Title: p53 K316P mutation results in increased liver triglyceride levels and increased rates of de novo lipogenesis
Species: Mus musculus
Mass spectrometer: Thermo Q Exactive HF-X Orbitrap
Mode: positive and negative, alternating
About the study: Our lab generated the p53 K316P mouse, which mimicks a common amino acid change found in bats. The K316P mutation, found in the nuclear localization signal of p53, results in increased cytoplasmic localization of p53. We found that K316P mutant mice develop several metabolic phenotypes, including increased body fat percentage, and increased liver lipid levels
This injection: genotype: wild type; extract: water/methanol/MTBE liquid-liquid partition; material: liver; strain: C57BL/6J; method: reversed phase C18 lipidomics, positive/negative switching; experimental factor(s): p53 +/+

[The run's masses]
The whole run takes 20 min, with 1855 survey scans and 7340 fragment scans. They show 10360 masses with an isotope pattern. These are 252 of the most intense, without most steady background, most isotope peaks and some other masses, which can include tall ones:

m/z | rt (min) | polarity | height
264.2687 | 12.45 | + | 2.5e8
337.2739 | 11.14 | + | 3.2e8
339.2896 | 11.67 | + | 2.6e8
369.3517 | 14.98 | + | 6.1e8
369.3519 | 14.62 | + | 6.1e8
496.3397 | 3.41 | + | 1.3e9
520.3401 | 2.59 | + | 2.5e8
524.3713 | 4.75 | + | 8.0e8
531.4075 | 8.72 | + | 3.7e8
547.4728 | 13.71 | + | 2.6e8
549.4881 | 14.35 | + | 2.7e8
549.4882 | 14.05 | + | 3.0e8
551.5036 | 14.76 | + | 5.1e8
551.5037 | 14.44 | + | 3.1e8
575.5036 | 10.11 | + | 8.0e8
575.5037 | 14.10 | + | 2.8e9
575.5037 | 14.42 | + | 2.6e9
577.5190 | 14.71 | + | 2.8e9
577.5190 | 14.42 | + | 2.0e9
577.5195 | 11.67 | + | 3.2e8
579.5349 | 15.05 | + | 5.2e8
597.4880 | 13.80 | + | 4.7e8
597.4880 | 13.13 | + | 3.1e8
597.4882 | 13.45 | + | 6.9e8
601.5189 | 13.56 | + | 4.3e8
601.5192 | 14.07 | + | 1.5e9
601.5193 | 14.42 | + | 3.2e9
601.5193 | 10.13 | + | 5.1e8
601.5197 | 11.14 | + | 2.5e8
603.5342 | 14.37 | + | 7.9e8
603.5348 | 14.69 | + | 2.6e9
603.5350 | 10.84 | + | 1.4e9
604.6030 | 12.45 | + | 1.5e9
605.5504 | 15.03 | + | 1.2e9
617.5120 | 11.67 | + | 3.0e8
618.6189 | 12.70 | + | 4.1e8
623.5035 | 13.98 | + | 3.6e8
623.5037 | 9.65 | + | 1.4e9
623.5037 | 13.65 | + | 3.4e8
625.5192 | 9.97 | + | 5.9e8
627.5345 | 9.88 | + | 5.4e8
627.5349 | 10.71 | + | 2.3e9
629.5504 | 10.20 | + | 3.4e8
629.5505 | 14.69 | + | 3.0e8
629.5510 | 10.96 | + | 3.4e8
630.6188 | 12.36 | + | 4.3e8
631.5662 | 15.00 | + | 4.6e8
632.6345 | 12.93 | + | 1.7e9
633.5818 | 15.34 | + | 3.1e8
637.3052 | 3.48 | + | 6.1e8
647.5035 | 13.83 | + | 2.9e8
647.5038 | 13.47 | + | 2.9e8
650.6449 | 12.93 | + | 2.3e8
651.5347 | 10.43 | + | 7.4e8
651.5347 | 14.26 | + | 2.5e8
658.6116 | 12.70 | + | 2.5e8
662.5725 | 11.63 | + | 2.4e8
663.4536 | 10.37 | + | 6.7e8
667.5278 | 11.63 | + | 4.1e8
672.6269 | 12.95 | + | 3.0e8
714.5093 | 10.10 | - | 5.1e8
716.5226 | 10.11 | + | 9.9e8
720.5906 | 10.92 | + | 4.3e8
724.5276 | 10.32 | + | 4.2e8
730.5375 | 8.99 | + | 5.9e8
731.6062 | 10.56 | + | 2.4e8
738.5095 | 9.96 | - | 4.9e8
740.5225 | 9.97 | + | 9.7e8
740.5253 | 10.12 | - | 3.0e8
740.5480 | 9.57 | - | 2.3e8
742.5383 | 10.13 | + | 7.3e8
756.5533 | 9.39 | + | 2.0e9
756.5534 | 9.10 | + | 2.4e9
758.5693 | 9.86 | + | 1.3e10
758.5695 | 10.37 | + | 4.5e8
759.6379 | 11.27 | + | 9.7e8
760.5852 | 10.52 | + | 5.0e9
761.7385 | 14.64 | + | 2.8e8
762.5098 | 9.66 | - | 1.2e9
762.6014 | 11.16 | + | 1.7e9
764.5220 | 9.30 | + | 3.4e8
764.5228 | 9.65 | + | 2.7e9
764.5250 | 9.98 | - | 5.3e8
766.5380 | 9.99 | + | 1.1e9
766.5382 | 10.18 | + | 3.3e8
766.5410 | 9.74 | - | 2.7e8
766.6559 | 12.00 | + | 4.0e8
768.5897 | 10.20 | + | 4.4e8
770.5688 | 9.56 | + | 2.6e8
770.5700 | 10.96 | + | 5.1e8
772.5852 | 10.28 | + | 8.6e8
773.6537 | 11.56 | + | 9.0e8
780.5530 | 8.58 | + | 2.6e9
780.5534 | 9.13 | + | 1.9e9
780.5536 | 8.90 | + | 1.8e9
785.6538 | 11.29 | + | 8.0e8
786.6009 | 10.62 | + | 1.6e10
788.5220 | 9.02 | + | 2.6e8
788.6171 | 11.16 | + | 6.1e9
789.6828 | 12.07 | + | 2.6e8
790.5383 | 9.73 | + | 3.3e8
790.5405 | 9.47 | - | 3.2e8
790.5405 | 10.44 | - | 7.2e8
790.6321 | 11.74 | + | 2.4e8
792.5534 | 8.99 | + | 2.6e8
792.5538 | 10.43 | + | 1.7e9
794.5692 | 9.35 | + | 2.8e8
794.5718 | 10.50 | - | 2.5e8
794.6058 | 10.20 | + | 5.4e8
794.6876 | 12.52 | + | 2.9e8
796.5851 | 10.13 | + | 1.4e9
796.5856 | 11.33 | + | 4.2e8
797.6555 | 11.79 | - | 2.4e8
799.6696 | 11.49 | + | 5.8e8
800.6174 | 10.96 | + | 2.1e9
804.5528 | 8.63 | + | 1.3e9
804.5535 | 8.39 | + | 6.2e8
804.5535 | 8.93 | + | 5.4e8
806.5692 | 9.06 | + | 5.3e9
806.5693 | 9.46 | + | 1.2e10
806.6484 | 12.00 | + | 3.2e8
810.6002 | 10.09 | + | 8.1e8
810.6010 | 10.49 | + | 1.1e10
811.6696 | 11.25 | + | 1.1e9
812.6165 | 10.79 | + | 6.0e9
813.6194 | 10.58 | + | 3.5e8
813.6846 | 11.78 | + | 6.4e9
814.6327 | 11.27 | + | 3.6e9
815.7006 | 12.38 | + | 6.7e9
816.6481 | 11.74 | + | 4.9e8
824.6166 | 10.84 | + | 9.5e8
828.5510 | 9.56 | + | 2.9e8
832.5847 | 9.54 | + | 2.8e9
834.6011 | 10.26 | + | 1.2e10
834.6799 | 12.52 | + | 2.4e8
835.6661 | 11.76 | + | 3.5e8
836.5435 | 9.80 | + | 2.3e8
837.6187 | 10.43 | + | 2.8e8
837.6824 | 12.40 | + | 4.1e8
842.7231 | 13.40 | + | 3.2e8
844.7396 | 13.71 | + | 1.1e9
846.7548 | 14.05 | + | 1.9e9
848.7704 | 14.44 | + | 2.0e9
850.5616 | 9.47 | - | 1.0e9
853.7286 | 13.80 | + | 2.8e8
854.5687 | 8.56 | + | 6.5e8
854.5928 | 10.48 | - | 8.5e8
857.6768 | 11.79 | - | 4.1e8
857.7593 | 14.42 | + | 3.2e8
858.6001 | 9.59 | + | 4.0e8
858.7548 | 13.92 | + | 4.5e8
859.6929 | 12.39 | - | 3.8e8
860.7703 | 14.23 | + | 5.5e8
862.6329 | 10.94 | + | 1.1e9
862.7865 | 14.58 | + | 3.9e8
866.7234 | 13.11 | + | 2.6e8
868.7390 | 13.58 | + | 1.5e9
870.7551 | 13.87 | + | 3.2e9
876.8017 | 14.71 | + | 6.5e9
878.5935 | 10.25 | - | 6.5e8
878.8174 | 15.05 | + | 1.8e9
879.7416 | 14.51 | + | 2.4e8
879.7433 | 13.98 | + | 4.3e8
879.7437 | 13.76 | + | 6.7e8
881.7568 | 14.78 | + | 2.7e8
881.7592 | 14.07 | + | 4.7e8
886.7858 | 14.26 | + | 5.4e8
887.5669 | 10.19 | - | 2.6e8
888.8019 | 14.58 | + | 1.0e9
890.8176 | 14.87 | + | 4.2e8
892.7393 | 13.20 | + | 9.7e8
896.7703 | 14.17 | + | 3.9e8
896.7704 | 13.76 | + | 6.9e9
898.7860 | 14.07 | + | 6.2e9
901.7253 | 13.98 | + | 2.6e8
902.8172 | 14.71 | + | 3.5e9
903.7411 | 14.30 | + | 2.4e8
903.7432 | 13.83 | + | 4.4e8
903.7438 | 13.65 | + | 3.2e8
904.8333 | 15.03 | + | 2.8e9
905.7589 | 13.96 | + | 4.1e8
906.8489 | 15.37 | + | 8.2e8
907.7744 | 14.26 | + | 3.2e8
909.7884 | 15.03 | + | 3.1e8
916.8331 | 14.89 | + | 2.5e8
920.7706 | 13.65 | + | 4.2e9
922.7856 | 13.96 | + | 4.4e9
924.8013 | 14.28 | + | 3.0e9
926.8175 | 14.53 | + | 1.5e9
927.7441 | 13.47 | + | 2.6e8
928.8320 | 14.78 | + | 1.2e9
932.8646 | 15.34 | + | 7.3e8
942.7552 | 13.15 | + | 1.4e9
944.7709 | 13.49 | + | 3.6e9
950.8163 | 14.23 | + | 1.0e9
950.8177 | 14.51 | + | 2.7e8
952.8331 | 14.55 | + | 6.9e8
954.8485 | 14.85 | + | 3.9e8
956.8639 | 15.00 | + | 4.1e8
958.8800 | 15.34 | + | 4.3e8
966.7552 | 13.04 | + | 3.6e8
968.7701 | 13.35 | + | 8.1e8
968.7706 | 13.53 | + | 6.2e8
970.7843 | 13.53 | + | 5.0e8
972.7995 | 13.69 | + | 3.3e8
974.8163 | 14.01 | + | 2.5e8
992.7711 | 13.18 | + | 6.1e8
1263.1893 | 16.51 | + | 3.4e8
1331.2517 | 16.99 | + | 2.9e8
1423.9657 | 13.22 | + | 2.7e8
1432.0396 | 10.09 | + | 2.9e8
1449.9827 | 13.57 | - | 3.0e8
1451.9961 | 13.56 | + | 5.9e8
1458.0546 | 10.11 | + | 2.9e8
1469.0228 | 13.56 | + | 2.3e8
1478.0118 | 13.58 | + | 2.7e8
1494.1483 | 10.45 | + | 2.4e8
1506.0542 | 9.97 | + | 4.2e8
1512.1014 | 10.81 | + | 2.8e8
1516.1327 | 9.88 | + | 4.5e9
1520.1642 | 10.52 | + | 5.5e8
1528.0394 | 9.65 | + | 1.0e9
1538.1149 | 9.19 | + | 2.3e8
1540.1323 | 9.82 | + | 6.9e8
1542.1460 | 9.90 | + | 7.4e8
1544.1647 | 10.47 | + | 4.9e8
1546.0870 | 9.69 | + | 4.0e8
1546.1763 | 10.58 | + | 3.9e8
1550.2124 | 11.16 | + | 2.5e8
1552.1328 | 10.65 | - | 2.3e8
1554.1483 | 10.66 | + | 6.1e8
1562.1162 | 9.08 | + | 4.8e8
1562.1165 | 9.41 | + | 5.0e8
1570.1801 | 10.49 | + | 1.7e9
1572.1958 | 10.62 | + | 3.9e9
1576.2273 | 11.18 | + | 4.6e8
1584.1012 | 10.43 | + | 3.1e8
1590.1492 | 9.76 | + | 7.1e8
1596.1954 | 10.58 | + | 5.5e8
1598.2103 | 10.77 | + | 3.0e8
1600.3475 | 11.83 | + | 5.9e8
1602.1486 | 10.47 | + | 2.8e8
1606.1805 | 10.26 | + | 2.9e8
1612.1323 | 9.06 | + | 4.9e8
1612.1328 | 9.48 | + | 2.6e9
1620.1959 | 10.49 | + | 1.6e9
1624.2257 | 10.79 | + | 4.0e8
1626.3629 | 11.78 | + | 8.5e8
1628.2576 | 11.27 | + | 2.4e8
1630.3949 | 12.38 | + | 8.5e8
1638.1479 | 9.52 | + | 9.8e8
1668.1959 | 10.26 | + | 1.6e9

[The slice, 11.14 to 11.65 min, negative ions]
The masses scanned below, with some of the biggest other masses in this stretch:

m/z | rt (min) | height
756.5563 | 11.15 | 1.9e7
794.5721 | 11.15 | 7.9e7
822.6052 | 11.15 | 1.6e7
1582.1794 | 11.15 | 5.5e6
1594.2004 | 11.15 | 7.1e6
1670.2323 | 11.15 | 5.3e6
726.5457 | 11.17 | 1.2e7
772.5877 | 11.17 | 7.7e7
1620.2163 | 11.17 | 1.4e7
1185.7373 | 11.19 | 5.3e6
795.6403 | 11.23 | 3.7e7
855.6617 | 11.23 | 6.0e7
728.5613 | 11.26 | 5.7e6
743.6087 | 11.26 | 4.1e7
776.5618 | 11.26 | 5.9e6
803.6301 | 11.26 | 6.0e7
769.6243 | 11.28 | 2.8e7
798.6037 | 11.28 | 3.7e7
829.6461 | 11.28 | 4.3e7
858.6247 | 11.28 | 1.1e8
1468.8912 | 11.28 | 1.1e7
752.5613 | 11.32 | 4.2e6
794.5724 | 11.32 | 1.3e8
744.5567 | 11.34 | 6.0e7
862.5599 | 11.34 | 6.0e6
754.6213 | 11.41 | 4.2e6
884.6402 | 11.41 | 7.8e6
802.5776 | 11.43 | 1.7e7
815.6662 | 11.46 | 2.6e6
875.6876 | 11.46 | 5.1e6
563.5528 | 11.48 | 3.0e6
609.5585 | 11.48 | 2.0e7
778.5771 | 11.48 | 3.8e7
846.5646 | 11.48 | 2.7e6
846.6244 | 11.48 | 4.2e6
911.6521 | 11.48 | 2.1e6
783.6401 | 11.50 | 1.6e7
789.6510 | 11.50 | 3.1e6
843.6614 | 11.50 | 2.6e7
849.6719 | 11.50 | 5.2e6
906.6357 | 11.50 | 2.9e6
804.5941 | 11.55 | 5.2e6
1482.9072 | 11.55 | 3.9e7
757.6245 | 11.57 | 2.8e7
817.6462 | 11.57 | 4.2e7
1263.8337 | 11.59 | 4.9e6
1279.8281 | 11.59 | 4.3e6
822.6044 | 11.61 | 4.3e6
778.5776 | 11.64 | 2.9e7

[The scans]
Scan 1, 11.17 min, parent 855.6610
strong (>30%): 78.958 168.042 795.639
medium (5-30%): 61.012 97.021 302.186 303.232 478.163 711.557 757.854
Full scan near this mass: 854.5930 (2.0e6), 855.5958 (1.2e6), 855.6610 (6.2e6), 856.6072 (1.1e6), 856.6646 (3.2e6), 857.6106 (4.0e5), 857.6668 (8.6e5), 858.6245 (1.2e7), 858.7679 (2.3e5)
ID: sphingomyelin; SM 42:3;O2; C47H91N2O6P; [M+HCOO]-.
Peak assignments: 795.639 C46H88N2O6P- (loss of C2H4O2)

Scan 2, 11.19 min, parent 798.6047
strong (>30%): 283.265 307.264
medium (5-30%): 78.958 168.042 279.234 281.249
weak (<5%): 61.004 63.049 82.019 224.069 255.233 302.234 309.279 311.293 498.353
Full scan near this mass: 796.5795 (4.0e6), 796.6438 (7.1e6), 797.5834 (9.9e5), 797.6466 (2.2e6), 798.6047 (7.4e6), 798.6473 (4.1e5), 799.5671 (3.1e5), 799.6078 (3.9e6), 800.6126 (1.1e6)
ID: The ion is C45H85NO8P-.

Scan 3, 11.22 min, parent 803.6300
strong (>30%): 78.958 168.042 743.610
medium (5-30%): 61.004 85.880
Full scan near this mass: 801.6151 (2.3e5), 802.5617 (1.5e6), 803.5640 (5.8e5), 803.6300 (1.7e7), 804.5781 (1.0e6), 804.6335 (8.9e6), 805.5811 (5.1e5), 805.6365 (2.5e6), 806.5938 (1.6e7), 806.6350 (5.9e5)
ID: [M+HCOO]- of SM 38:1;O2, C43H87N2O6P (rule-based lipid annotation).
Peak assignments: 743.610 C42H84N2O6P- (loss of C2H4O2)

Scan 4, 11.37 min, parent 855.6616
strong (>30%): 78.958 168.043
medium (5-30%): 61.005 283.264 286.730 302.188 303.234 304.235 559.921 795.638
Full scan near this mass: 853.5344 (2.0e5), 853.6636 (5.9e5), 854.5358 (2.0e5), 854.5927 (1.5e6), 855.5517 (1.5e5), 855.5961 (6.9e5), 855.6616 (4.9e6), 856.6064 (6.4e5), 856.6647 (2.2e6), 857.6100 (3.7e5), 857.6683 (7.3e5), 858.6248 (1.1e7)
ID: sphingomyelin; SM 42:3;O2; C47H91N2O6P; [M+HCOO]-.
Peak assignments: 303.234 C20H31O2-; 168.043 C8H8O4-•

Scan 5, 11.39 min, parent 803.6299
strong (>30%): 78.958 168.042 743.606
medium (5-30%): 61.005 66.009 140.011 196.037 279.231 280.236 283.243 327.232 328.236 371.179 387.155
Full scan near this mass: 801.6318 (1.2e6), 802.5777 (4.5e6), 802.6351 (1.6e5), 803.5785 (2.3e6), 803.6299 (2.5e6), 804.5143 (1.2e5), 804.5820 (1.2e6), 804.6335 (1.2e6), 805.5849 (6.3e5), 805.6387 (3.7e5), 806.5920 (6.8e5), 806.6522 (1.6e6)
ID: Level 3: SM 38:1;O2 | C43H87N2O6P | [M+HCOO]-.
Peak assignments: 327.232 C15H36O5P-; 283.243 C21H31-; 168.042 C8H8O4-•; 140.011 C2H7NO4P-

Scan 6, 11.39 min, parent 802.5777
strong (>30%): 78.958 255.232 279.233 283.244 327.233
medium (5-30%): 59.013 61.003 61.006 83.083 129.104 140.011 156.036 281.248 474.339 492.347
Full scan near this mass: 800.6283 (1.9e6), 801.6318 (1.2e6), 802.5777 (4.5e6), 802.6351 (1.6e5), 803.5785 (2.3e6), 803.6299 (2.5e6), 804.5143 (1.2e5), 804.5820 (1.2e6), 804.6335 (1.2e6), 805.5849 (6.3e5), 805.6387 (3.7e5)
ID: A weak lead: PE O-42:7, C47H82NO7P, [M-H]-. Confidence 0.66.
Peak assignments: 492.347 C25H51NO6P-; 474.339 C25H49NO5P-; 327.233 C22H31O2-; 283.244 C21H31-; 279.233 C18H31O2-; 140.011 C6H4O4-•

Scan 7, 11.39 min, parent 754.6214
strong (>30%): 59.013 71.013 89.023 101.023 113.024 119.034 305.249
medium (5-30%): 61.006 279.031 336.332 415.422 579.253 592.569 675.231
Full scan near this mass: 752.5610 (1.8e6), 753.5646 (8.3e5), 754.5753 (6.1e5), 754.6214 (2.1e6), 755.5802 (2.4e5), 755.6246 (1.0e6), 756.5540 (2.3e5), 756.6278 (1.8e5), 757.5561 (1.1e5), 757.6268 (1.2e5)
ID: The ion is C44H84NO8-.

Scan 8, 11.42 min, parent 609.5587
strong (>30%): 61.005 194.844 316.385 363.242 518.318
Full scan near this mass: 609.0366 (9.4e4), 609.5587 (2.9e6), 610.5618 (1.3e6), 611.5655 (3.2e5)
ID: The ion is C37H73N2O4-. Another ion of the same compound would help confirm this. Much of the strong signal is not assigned to this ion.

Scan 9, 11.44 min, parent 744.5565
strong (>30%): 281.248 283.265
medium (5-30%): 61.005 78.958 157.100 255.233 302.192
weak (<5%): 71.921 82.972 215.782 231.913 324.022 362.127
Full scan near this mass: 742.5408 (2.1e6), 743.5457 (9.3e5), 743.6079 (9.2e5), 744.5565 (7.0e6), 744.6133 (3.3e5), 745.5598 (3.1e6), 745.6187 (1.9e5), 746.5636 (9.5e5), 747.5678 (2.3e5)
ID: The ion is C41H79NO8P-.

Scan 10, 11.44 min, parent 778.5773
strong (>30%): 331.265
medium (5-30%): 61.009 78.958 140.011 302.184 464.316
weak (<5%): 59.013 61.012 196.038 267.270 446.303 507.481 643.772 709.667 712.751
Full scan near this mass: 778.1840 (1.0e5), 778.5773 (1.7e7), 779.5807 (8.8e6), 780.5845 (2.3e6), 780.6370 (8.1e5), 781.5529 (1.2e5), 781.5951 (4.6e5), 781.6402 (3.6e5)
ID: A weak lead: PE O-40:5, C45H82NO7P, [M-H]-. Confidence 0.50.
Peak assignments: 464.316 C23H47NO6P-; 331.265 C22H35O2-; 267.270 C18H35O-; 196.038 C5H11NO5P-

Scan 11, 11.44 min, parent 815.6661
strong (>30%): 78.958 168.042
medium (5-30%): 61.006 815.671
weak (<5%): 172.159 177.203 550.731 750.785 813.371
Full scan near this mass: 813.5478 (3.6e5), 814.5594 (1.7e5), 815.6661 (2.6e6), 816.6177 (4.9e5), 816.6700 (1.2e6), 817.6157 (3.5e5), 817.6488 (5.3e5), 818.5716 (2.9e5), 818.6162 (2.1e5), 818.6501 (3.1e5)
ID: Best ion formula, uncertain: C46H92N2O7P-. Another ion of the same compound would help confirm this.

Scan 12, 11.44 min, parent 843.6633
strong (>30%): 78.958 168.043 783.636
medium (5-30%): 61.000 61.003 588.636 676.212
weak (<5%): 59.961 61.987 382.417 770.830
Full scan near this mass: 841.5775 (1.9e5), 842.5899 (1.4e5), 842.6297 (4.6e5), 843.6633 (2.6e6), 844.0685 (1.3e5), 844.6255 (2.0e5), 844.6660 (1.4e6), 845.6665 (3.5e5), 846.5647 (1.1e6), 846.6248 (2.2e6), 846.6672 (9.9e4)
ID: Fragments are those of a sphingomyelin. Mass fits SM 41:2;O2, C46H91N2O6P, as [M+HCOO]-. Only the total of carbons and double bonds is known.
Peak assignments: 168.043 C8H8O4-•

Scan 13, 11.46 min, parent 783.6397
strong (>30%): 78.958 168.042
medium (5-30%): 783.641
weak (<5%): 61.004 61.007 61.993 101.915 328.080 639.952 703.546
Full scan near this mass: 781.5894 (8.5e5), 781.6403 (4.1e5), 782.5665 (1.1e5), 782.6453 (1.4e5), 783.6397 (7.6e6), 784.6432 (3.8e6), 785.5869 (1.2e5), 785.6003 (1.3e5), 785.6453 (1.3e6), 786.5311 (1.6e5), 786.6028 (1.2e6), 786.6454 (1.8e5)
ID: Best ion formula, uncertain: C45H88N2O6P-.

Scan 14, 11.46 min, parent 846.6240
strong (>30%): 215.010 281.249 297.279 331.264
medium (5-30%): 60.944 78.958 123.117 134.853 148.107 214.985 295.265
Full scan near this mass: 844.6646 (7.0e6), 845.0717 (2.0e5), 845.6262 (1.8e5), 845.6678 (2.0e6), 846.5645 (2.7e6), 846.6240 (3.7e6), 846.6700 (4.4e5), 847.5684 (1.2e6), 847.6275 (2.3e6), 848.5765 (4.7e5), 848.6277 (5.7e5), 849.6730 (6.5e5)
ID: The ion is C46H89NO10P-. Confidence 0.95. Class: Glycerophospholipids. This scan alone may not settle the call.
Peak assignments: 331.264 C22H35O2-; 295.265 C19H35O2-; 281.249 C18H33O2-

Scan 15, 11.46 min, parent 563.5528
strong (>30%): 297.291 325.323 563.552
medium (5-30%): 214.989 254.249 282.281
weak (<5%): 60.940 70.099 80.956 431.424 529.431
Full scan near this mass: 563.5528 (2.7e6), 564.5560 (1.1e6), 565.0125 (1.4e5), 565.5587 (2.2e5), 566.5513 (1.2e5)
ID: C36H71N2O2-; most likely C36H72N2O2 as [M-H]-. No structure assigned. Confidence 0.97.
Peak assignments: 563.552 precursor; 325.323 C20H41N2O-; 282.281 C18H36NO-; 254.249 C16H32NO-
Chance of each structure for C36H72N2O2 [M-H]-: N-[2-(hexadecanoylamino)ethyl]octadecanamide, CCCCCCCCCCCCCCCCCC(=O)NCCNC(=O)CCCCCCCCCCCCCCC, p=46%; something else, p=54%

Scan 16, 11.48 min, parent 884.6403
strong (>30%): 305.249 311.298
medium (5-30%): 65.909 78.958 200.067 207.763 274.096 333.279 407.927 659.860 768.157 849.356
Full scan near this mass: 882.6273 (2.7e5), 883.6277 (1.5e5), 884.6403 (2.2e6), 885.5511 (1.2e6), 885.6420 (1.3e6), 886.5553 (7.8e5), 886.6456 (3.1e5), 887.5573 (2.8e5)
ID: C49H91NO10P-; most likely C48H90NO8P as [M+HCOO]-. No structure assigned. Confidence 0.93. Class: Glycerophospholipids. This scan alone may not settle the call.
Peak assignments: 311.298 C20H39O2-; 305.249 C20H33O2-

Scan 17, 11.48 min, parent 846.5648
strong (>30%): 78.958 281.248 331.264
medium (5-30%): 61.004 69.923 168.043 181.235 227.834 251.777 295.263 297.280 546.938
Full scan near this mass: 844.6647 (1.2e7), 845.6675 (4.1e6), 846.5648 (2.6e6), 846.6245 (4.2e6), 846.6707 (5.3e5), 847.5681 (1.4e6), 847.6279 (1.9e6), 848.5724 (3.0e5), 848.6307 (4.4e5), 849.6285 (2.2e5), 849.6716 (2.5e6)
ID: Appears at about the same time as scan 10, and the two masses fit one molecule, C45H82NO7P, as [M-H]- there and [M-H+HCOONa]- here. So this ion is probably C46H82NNaO9P-.

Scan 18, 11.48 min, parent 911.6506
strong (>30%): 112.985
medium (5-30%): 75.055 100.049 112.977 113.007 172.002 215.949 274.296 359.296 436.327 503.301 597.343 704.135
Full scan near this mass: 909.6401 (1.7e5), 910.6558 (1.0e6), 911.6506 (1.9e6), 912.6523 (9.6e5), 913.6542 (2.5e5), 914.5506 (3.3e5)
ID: Elutes with scan 12, and the two masses fit one molecule, C46H91N2O6P, as [M+HCOO]- there and [M+HCOO+HCOONa]- here. So this ion is probably C48H93N2NaO10P-.

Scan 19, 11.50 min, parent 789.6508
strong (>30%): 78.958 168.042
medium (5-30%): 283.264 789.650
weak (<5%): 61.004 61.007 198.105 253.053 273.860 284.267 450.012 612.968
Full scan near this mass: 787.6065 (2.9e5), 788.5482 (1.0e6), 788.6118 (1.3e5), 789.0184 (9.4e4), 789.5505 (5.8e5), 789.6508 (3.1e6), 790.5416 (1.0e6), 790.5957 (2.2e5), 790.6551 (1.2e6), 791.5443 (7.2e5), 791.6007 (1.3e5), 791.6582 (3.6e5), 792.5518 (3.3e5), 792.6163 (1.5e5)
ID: The ion is C44H90N2O7P-. Another ion of the same compound would help confirm this.

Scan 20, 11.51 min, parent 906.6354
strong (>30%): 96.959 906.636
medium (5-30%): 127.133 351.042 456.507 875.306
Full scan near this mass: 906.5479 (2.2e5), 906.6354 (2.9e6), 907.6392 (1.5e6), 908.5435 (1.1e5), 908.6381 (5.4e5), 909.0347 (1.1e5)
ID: Best ion formula, uncertain: C48H92NO12S-.

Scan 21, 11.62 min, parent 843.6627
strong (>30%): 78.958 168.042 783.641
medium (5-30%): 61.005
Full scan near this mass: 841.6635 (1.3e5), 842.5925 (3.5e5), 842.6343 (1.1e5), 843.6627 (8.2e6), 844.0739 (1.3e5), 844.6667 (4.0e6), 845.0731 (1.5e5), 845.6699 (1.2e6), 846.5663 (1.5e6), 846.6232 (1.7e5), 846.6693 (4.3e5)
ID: The ion is C47H92N2O8P-. Confidence 1.00.
Peak assignments: 783.641 C45H88N2O6P- (loss of C2H4O2); 168.042 C8H8O4-•

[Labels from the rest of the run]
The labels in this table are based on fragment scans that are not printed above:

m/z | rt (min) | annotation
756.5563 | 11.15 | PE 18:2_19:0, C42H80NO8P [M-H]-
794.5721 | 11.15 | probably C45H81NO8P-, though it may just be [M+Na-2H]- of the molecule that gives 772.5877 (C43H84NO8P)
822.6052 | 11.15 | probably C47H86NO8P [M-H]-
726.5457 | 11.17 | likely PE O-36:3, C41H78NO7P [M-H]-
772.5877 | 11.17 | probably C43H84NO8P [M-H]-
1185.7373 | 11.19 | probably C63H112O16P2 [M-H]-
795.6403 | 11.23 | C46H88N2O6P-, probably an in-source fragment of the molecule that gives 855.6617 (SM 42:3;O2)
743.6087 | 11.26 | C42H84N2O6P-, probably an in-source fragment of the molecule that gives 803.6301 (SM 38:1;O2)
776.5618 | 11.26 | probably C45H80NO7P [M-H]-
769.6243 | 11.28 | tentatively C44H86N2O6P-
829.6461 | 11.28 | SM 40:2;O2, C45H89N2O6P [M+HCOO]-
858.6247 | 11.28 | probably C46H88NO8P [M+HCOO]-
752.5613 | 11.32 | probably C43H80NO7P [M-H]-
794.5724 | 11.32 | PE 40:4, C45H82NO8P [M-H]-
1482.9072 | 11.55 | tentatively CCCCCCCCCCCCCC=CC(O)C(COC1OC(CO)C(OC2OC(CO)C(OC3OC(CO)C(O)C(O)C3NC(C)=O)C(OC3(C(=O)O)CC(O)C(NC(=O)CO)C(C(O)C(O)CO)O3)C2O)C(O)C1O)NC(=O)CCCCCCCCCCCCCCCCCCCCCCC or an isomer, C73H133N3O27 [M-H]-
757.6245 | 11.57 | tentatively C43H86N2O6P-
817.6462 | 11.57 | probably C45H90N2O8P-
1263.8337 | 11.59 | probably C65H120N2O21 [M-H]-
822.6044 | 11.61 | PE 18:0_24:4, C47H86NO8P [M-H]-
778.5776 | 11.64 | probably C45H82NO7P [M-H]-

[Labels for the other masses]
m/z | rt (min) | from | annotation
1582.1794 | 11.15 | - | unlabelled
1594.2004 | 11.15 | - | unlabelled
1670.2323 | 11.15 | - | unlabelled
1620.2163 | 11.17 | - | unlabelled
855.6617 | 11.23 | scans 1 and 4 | SM 42:3;O2, C47H91N2O6P [M+HCOO]-
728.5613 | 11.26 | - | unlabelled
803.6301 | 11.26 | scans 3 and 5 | SM 38:1;O2, C43H87N2O6P [M+HCOO]-
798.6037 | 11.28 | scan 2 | probably C45H85NO8P-
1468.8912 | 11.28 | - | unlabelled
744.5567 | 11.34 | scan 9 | probably C41H79NO8P-
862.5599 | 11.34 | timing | probably [M-H+HCOONa]- of the molecule that gives 794.5724 (PE 40:4)
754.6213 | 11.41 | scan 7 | probably C44H84NO8-
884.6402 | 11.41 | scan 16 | probably C48H90NO8P [M+HCOO]-
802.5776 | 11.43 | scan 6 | tentatively PE O-42:7, C47H82NO7P [M-H]-
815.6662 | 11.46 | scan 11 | tentatively C46H92N2O7P-
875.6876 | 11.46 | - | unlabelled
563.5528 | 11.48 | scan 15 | probably C36H72N2O2 [M-H]-
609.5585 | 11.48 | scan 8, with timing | probably [M+HCOO]- of the molecule that gives 563.5528 (C36H72N2O2)
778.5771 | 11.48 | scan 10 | tentatively PE O-40:5, C45H82NO7P [M-H]-
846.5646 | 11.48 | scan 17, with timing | probably [M-H+HCOONa]- of the molecule that gives 778.5771 (tentatively PE O-40:5)
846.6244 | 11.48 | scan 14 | probably C46H89NO10P-
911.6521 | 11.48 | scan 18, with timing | probably [M+HCOO+HCOONa]- of the molecule that gives 843.6614 (SM 41:2;O2)
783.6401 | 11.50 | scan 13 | tentatively C45H88N2O6P-
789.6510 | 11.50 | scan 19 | probably C44H90N2O7P-
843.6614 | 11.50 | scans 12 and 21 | SM 41:2;O2, C46H91N2O6P [M+HCOO]-
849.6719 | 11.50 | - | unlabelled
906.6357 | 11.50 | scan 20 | tentatively C48H92NO12S-
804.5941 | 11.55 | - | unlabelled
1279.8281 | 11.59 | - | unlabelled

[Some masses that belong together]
- At 11.23 min, 2 masses probably come from one molecule, SM 42:3;O2 (C47H91N2O6P): 855.6617 [M+HCOO]- and 795.6403 fragment.
- At 11.26 min, 2 masses probably come from one molecule, SM 38:1;O2 (C43H87N2O6P): 803.6301 [M+HCOO]- and 743.6087 fragment.
- At 11.32 min, 2 masses probably come from one molecule, PE 40:4 (C45H82NO8P): 794.5724 [M-H]- and 862.5599 [M-H+HCOONa]-.
- At 11.48 min, 2 masses probably come from one molecule, tentatively PE O-40:5 (C45H82NO7P): 778.5771 [M-H]- and 846.5646 [M-H+HCOONa]-.
- At 11.48 min, 2 masses probably come from one molecule, C36H72N2O2: 563.5528 [M-H]- and 609.5585 [M+HCOO]-.
- At 11.50 min, 2 masses probably come from one molecule, SM 41:2;O2 (C46H91N2O6P): 843.6614 [M+HCOO]- and 911.6521 [M+HCOO+HCOONa]-.